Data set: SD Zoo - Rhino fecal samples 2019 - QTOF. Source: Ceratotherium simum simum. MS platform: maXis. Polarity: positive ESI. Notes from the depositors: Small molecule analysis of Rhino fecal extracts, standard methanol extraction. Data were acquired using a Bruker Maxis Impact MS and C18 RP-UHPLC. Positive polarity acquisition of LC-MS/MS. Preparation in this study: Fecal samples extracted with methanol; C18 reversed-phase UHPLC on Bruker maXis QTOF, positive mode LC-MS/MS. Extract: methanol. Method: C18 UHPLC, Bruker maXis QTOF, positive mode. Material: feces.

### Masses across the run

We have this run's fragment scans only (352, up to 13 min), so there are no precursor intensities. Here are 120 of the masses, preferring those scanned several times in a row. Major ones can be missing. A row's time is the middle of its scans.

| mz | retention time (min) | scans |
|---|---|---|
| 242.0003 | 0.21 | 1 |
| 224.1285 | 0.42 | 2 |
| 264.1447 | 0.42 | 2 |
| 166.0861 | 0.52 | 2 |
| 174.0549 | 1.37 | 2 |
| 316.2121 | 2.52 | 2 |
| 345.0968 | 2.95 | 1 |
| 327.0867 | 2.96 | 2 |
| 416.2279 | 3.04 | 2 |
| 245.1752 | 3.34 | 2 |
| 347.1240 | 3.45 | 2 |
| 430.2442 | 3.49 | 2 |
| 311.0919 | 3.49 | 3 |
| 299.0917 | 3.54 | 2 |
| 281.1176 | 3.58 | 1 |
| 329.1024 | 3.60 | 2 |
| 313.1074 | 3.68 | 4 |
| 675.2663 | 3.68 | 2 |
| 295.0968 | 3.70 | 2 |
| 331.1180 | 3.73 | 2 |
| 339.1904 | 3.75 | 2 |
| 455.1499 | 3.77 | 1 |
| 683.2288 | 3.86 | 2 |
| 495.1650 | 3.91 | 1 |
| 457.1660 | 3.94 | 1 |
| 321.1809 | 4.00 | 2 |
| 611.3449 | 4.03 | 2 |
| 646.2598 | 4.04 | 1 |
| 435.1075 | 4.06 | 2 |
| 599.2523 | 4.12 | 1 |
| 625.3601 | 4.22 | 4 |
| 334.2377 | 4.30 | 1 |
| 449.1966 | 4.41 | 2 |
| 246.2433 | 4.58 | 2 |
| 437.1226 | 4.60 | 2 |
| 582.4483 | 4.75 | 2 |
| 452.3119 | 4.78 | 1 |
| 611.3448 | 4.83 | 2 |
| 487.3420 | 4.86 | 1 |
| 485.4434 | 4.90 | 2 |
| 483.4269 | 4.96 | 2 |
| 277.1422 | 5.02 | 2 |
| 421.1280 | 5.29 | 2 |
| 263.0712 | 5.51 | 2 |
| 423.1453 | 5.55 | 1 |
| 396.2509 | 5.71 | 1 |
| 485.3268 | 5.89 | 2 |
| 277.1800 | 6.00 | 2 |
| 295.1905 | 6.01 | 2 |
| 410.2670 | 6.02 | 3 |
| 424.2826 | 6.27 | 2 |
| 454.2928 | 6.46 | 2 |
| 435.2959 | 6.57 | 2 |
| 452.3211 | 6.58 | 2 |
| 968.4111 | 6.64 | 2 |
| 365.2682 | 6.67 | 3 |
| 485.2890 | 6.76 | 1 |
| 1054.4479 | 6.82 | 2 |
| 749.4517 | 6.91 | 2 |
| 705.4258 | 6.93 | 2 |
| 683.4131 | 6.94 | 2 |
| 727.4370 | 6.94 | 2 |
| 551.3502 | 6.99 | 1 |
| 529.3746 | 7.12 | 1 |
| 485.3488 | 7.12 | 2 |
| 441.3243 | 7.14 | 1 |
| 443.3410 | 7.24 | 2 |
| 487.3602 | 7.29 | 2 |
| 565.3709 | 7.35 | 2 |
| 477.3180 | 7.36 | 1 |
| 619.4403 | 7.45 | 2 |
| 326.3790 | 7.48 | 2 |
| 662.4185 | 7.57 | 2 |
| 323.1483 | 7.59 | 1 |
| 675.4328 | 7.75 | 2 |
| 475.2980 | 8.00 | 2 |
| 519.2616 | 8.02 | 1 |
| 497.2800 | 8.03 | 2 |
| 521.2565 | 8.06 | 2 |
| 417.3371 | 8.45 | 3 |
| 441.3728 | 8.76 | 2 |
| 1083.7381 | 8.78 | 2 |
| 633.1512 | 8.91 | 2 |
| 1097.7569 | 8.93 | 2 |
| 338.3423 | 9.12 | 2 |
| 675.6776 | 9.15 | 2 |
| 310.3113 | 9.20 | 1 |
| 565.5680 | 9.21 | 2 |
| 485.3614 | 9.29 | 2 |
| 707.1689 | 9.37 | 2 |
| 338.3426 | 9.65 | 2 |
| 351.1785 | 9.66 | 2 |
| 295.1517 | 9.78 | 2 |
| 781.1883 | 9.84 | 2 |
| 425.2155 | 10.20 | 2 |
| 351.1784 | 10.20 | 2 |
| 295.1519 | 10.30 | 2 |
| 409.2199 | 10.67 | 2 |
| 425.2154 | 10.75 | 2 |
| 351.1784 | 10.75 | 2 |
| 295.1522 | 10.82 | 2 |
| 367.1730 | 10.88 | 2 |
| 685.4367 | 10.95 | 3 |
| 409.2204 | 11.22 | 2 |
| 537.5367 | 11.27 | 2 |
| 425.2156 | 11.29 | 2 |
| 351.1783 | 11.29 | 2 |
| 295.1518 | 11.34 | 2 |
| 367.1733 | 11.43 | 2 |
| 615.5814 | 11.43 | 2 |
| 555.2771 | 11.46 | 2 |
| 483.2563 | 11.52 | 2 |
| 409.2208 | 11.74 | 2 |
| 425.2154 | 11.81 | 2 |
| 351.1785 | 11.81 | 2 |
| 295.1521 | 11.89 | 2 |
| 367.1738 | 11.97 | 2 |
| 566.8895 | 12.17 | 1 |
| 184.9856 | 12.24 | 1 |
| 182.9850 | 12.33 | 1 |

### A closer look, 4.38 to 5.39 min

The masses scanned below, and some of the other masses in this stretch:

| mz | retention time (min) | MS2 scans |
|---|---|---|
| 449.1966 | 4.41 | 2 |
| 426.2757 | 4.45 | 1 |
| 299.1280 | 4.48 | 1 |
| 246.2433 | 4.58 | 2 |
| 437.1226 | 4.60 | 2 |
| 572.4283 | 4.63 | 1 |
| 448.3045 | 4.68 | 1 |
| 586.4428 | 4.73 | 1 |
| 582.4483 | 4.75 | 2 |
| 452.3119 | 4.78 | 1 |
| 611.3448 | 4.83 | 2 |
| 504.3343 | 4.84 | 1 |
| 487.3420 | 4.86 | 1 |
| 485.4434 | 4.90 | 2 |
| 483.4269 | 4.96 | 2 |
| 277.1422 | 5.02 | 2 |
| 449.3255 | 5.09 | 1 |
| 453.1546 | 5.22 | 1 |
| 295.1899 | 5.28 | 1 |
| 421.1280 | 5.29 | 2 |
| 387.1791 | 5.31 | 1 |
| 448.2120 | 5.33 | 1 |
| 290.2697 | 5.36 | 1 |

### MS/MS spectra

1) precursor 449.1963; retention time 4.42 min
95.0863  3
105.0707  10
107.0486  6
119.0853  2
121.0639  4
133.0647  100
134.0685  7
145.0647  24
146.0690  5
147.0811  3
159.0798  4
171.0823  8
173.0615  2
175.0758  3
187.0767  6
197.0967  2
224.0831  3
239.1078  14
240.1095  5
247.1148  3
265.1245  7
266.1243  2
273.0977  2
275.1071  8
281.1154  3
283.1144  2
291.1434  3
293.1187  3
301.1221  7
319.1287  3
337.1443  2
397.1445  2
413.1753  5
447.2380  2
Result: C27H29O6+; most likely C27H28O6 as [M+H]+. No structure assigned. Confidence 0.86.
Peak formulas, by exact mass: m/z 413.1753 C27H25O4+ (loss of 2 H2O); m/z 301.1221 C21H17O2+ (loss of C6H12O4); m/z 275.1071 C19H15O2+ (loss of C8H14O4); m/z 239.1078 C16H15O2+; m/z 187.0767 C12H11O2+; m/z 159.0798 C11H11O+; m/z 145.0647 C10H9O+; m/z 133.0647 C9H9O+; m/z 107.0486 C7H7O+; m/z 105.0707 C8H9+

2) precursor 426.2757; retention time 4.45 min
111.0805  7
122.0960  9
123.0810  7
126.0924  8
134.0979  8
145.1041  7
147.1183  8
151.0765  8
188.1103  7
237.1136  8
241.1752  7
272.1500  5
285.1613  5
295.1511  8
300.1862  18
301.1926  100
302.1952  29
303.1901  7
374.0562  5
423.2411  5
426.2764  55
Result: Fragments with one fitting formula: 151.0765 C9H11O2+, 126.0924 C7H12NO+, 122.0960 C8H12N+.

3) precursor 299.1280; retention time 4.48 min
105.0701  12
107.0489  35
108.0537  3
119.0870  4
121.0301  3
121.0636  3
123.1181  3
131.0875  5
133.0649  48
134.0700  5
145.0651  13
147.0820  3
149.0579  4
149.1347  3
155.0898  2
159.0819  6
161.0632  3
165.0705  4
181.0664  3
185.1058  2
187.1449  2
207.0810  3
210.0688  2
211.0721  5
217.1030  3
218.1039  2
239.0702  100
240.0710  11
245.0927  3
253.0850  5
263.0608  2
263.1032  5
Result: Likely Enterolactone, O=C1OCC(Cc2cccc(O)c2)C1Cc1cccc(O)c1 (C18H18O4, [M+H]+). Confidence 0.80. Likely class: Furanoid lignans.
Candidates for C18H18O4 [M+H]+, with the chance of each: Enterolactone, O=C1OCC(Cc2cccc(O)c2)C1Cc1cccc(O)c1 0.80; not listed 0.20
Peak formulas, by exact mass: m/z 253.0850 C16H13O3+ (loss of C2H6O); m/z 239.0702 C15H11O3+ (loss of C3H8O); m/z 145.0651 C10H9O+ (loss of C8H10O3); m/z 133.0649 C9H9O+ (loss of C9H10O3); m/z 107.0489 C7H7O+ (loss of C11H12O3); m/z 105.0701 C8H9+ (loss of C10H10O4)

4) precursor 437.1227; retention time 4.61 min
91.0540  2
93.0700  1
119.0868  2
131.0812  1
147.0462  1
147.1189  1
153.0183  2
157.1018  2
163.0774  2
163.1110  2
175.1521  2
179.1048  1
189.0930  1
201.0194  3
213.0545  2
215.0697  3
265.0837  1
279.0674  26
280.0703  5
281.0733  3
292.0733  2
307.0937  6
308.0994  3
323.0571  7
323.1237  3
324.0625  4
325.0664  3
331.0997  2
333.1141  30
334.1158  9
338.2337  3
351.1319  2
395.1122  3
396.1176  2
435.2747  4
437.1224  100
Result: Neutral losses: C2H2O to 395.1122. Fragments with one fitting formula: 157.1018 C12H13+, 119.0868 C9H11+, 91.0540 C7H7+.

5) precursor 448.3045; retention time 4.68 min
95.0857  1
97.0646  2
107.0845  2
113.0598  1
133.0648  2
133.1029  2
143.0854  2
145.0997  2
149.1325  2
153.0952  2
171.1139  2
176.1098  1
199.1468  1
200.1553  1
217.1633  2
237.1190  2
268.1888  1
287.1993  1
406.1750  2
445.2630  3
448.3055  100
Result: Tentative composition C26H42NO5+. A better scan would help confirm this. Confidence 0.85.
Peak formulas, by exact mass: m/z 448.3055 precursor; m/z 287.1993 C19H27O2+ (loss of C7H15NO3); m/z 268.1888 C15H26NO3+ (loss of C11H16O2); m/z 200.1553 C15H20+•; m/z 199.1468 C15H19+; m/z 149.1325 C11H17+; m/z 143.0854 C11H11+; m/z 133.0648 C9H9O+; m/z 113.0598 C6H9O2+; m/z 107.0845 C8H11+; m/z 97.0646 C6H9O+; m/z 95.0857 C7H11+

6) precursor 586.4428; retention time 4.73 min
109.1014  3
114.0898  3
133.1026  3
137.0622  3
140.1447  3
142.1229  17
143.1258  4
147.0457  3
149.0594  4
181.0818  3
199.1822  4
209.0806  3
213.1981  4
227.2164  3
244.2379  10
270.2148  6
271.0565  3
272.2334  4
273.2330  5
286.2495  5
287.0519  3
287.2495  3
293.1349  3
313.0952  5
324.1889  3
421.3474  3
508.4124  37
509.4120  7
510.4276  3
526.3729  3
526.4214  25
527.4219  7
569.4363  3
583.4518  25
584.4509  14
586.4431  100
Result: Neutral losses: C2H4O2 to 526.4214. Fragments with one fitting formula: 109.1014 C8H13+.

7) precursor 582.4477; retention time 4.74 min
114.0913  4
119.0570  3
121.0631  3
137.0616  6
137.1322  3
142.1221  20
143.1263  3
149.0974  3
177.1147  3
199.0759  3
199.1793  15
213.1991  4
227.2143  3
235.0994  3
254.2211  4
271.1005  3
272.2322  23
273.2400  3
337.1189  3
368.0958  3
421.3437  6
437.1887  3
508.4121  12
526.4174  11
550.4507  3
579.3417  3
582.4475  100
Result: Fragments with one fitting formula: 149.0974 C10H13O+, 137.1322 C10H17+.

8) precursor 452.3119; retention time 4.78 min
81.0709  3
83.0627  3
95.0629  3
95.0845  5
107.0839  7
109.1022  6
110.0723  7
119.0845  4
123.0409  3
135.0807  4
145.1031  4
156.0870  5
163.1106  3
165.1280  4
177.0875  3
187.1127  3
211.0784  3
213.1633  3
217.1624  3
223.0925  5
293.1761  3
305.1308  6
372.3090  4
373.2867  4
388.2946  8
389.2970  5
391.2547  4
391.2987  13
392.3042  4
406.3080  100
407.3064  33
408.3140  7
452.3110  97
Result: C24H42N3O5+; most likely C24H41N3O5 as [M+H]+. No structure assigned. Confidence 0.75.
Candidates for C24H41N3O5 [M+H]+, with the chance of each: O=C(O)CCCCCCCCCCCCCCCCC(=O)NC(Cc1cnc[nH]1)C(=O)O (in silico) 0.17; not listed 0.83
Peak formulas, by exact mass: m/z 452.3110 precursor; m/z 406.3080 C23H40N3O3+ (loss of CH2O2); m/z 388.2946 C23H38N3O2+ (loss of CH2O2 + H2O); m/z 373.2867 C23H37N2O2+ (loss of CH5NO3); m/z 110.0723 C5H8N3+; m/z 109.1022 C8H13+; m/z 95.0845 C7H11+

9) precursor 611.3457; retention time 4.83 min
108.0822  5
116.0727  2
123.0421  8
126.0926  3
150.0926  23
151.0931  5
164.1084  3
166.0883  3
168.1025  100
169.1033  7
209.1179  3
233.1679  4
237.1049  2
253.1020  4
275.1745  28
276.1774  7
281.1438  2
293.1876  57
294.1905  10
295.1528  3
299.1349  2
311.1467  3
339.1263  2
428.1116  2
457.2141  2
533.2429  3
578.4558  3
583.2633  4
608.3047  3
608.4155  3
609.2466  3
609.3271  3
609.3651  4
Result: C33H47N4O7+; most likely C33H46N4O7 as [M+H]+. No structure assigned. Confidence 0.82. Likely class: Tetrapyrroles and derivatives.
Peak formulas, by exact mass: m/z 293.1876 C16H25N2O3+; m/z 275.1745 C16H23N2O2+; m/z 168.1025 C9H14NO2+; m/z 150.0926 C9H12NO+

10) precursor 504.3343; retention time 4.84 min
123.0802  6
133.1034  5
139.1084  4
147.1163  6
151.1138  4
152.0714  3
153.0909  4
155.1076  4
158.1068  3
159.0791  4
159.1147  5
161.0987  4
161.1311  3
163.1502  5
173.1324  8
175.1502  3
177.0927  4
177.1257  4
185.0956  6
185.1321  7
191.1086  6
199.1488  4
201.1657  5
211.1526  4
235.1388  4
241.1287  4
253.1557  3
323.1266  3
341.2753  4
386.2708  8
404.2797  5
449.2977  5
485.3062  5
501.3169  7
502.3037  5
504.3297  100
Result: Tentative composition C29H46NO6+. A better scan would help confirm this.

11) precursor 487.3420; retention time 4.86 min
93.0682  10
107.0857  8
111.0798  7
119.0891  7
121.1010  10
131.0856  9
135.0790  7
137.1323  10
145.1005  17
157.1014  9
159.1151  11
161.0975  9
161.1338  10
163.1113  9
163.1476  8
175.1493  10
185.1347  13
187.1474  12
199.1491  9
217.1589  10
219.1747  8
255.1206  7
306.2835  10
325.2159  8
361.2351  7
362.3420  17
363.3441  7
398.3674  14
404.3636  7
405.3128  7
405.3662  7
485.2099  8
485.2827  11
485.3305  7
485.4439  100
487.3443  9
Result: Ion formula C30H47O5+; adduct and structure open. Much of the strong signal is not assigned to this ion.

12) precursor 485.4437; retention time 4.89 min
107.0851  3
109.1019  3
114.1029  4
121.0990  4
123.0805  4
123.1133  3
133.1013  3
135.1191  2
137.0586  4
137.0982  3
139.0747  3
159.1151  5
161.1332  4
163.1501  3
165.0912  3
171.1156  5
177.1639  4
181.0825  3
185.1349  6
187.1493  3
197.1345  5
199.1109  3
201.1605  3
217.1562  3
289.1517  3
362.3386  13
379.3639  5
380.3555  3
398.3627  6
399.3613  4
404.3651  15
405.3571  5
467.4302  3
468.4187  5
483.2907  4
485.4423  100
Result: Neutral losses: NH3 to 468.4187. Fragments with one fitting formula: 161.1332 C12H17+, 133.1013 C10H13+, 109.1019 C8H13+, 107.0851 C8H11+.

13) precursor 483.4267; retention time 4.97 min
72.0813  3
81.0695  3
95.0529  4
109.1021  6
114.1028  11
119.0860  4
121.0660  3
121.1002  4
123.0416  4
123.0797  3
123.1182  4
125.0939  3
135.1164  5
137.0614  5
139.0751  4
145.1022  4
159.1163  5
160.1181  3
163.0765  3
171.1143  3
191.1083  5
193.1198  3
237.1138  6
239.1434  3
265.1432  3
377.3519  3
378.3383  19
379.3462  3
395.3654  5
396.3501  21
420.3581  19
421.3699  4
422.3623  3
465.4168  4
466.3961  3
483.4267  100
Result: Ranked ion formulas (unconfirmed): C27H55N4O3+ 0.75. Top candidate: [M+H]+ of C27H54N4O3. Assuming C27H55N4O3+: fragments: 465.4168 C27H53N4O2+, 420.3581 C25H46N3O2+, 395.3654 C24H47N2O2+, 378.3383 C24H44NO2+, 377.3519 C24H45N2O+, 239.1434 C17H19O+, 163.0765 C10H11O2+, 159.1163 C12H15+, 145.1022 C11H13+, 139.0751 C8H11O2+, 135.1164 C10H15+, 123.0797 C8H11O+, 121.1002 C9H13+, 121.0660 C8H9O+, 119.0860 C9H11+, 114.1028 C5H12N3+, 109.1021 C8H13+, 81.0695 C6H9+, 72.0813 C4H10N+. Neutral losses: H2O to 465.4168.

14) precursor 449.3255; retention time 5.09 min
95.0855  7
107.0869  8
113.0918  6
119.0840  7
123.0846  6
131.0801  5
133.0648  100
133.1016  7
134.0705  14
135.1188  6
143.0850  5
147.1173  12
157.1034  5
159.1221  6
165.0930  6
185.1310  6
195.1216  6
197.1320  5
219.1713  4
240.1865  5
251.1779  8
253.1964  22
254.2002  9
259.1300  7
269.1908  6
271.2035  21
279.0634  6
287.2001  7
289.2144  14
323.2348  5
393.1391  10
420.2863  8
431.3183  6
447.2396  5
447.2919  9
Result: Tentative composition C27H45O5+. Confidence 0.61.
Candidates for C27H44O5 [M+H]+, with the chance of each: CC1C2C(CC3C4CCC5CC(O)CC(O)C5(C)C4CCC32C)OC12CCC(C)(O)CO2 0.07; CC1CCC2(OC1)OC1CC3C4CCC5CC(O)CCC5(C)C4C(O)C(O)C3(C)C1C2C 0.07; CC1COC(C2(O)OC3CC4C5CCC6CC(O)CCC6(C)C5CC(O)C4(C)C3C2C)C1 0.05; Asperagenin, CC1C2C(CC3C4CC(O)C5CC(O)CCC5(C)C4CCC32C)OC12CCC(C)(O)CO2 0.04; CC1CCC2(OC1)OC1CC3C4CC(O)C5CC(O)CC(O)C5(C)C4CCC3(C)C1C2C 0.03; not listed 0.74
Peak formulas, by exact mass: m/z 431.3183 C27H43O4+ (loss of H2O); m/z 289.2144 C19H29O2+ (loss of C8H16O3); m/z 287.2001 C19H27O2+ (loss of C8H18O3); m/z 197.1320 C15H17+; m/z 195.1216 C8H19O5+; m/z 147.1173 C11H15+; m/z 143.0850 C11H11+; m/z 133.1016 C10H13+; m/z 133.0648 C9H9O+; m/z 95.0855 C7H11+

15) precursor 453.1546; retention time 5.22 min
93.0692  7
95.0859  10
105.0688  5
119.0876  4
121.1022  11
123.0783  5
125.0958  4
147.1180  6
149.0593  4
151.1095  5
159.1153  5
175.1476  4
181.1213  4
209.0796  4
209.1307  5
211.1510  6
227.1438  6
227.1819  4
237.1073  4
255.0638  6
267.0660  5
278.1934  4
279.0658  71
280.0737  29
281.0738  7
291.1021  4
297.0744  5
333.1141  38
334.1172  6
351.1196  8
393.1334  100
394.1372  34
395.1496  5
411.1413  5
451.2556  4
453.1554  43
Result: Ion formula C25H25O8+; adduct and structure open. Confidence 0.95. Likely class: Flavonoids. A better scan would help confirm this.
Peak formulas, by exact mass: m/z 453.1554 precursor; m/z 411.1413 C23H23O7+ (loss of C2H2O); m/z 395.1496 C23H23O6+ (loss of C2H2O2); m/z 393.1334 C23H21O6+ (loss of C2H4O2); m/z 333.1141 C21H17O4+ (loss of C4H8O4); m/z 297.0744 C17H13O5+ (loss of C8H12O3); m/z 280.0737 C17H12O4+•; m/z 279.0658 C17H11O4+ (loss of C8H14O4); m/z 267.0660 C16H11O4+ (loss of C9H14O4); m/z 255.0638 C15H11O4+ (loss of C10H14O4); m/z 227.1438 C16H19O+; m/z 209.0796 C11H13O4+; m/z 147.1180 C11H15+; m/z 121.1022 C9H13+; m/z 105.0688 C8H9+; m/z 95.0859 C7H11+; m/z 93.0692 C7H9+

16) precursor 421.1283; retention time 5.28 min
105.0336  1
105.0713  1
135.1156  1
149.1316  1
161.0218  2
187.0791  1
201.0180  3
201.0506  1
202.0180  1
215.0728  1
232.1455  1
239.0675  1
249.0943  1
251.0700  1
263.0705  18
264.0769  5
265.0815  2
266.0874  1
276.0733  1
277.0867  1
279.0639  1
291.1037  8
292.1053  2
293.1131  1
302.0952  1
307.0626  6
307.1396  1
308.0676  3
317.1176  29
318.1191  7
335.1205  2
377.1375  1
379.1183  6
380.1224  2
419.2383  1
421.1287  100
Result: Likely Glabratephrin, CC(=O)OC1C(C)(C)OC(=O)C12COc1ccc3c(=O)cc(-c4ccccc4)oc3c12 (C24H20O7, [M+H]+). Confidence 0.70. Likely class: Flavonoids.
Candidates for C24H20O7 [M+H]+, with the chance of each: Glabratephrin, CC(=O)OC1C(C)(C)OC(=O)C12COc1ccc3c(=O)cc(-c4ccccc4)oc3c12 0.70; not listed 0.30
Peak formulas, by exact mass: m/z 421.1287 precursor; m/z 379.1183 C22H19O6+ (loss of C2H2O); m/z 317.1176 C21H17O3+ (loss of C3H4O4); m/z 308.0676 C18H12O5+•; m/z 291.1037 C19H15O3+ (loss of C5H6O4); m/z 277.0867 C18H13O3+ (loss of C6H8O4); m/z 264.0769 C17H12O3+•; m/z 263.0705 C17H11O3+ (loss of C7H10O4); m/z 251.0700 C16H11O3+ (loss of C8H10O4)

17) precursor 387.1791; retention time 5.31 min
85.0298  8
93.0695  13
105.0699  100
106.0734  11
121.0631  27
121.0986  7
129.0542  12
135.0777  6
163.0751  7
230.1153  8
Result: C22H27O6+; most likely C22H26O6 as [M+H]+. No structure assigned. Confidence 0.90.
Candidates for C22H26O6 [M+H]+, with the chance of each: Cc1ccc(C2OC3COC(c4ccc(C)cc4)OC3C(C(O)CO)O2)cc1 0.51; Cc1ccc(C2OCC(C3OC(c4ccc(C)cc4)OC3C(O)CO)O2)cc1 0.05; Cc1ccc(C2OCC(C(O)C(O)C3COC(c4ccc(C)cc4)O3)O2)cc1 0.04; not listed 0.40
Peak formulas, by exact mass: m/z 163.0751 C10H11O2+; m/z 129.0542 C6H9O3+; m/z 105.0699 C8H9+; m/z 93.0695 C7H9+

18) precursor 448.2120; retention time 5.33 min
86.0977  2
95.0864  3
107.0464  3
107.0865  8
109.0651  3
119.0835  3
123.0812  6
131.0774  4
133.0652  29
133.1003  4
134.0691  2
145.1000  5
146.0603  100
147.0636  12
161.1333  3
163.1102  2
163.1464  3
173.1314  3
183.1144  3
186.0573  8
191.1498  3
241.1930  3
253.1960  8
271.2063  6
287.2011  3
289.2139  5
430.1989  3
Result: Tentative composition C27H30NO5+. A better scan would help confirm this. Confidence 0.80.
Peak formulas, by exact mass: m/z 253.1960 C19H25+ (loss of C8H5NO5); m/z 146.0603 C9H8NO+; m/z 133.0652 C9H9O+; m/z 123.0812 C8H11O+; m/z 107.0865 C8H11+

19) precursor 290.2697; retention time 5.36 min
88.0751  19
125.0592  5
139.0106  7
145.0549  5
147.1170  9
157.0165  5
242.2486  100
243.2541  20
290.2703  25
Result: C16H36NO3+; most likely C16H35NO3 as [M+H]+. No structure assigned. Confidence 0.79. Likely class: Organonitrogen compounds.
Candidates for C16H35NO3 [M+H]+, with the chance of each: N,N-bis(2-hydroxyethyl)dodecan-1-amine oxide, CCCCCCCCCCCC[N+]([O-])(CCO)CCO 0.46; not listed 0.54
Peak formulas, by exact mass: m/z 290.2703 precursor; m/z 242.2486 C15H32NO+ (loss of CH4O2); m/z 147.1170 C11H15+; m/z 88.0751 C4H10NO+

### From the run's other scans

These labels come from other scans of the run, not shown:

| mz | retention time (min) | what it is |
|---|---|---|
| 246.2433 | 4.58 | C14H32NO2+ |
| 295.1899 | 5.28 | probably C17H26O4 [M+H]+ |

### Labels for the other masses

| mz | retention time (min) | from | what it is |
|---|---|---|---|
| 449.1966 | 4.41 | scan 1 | probably C27H28O6 [M+H]+ |
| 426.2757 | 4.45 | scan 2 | not assigned |
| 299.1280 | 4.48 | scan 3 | likely Enterolactone, C18H18O4 [M+H]+ |
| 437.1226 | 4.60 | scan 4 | not assigned |
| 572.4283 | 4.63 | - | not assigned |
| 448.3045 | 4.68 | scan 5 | tentatively C26H42NO5+ |
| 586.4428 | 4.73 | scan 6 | not assigned |
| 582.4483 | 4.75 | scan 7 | not assigned |
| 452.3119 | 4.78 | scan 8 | probably C24H41N3O5 [M+H]+ |
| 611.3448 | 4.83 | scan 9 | probably C33H46N4O7 [M+H]+ |
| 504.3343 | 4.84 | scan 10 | tentatively C29H46NO6+ |
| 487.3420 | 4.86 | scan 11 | probably C30H47O5+ (the spectrum may be mixed) |
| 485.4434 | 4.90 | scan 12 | not assigned |
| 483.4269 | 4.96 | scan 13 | not assigned |
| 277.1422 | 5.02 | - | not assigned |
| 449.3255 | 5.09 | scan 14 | tentatively C27H45O5+ |
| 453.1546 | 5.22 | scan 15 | probably C25H25O8+ |
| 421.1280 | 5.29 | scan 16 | likely Glabratephrin, C24H20O7 [M+H]+ |
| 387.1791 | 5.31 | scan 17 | probably C22H26O6 [M+H]+ |
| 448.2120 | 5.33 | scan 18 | tentatively C27H30NO5+ |
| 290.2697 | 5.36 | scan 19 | probably C16H35NO3 [M+H]+ |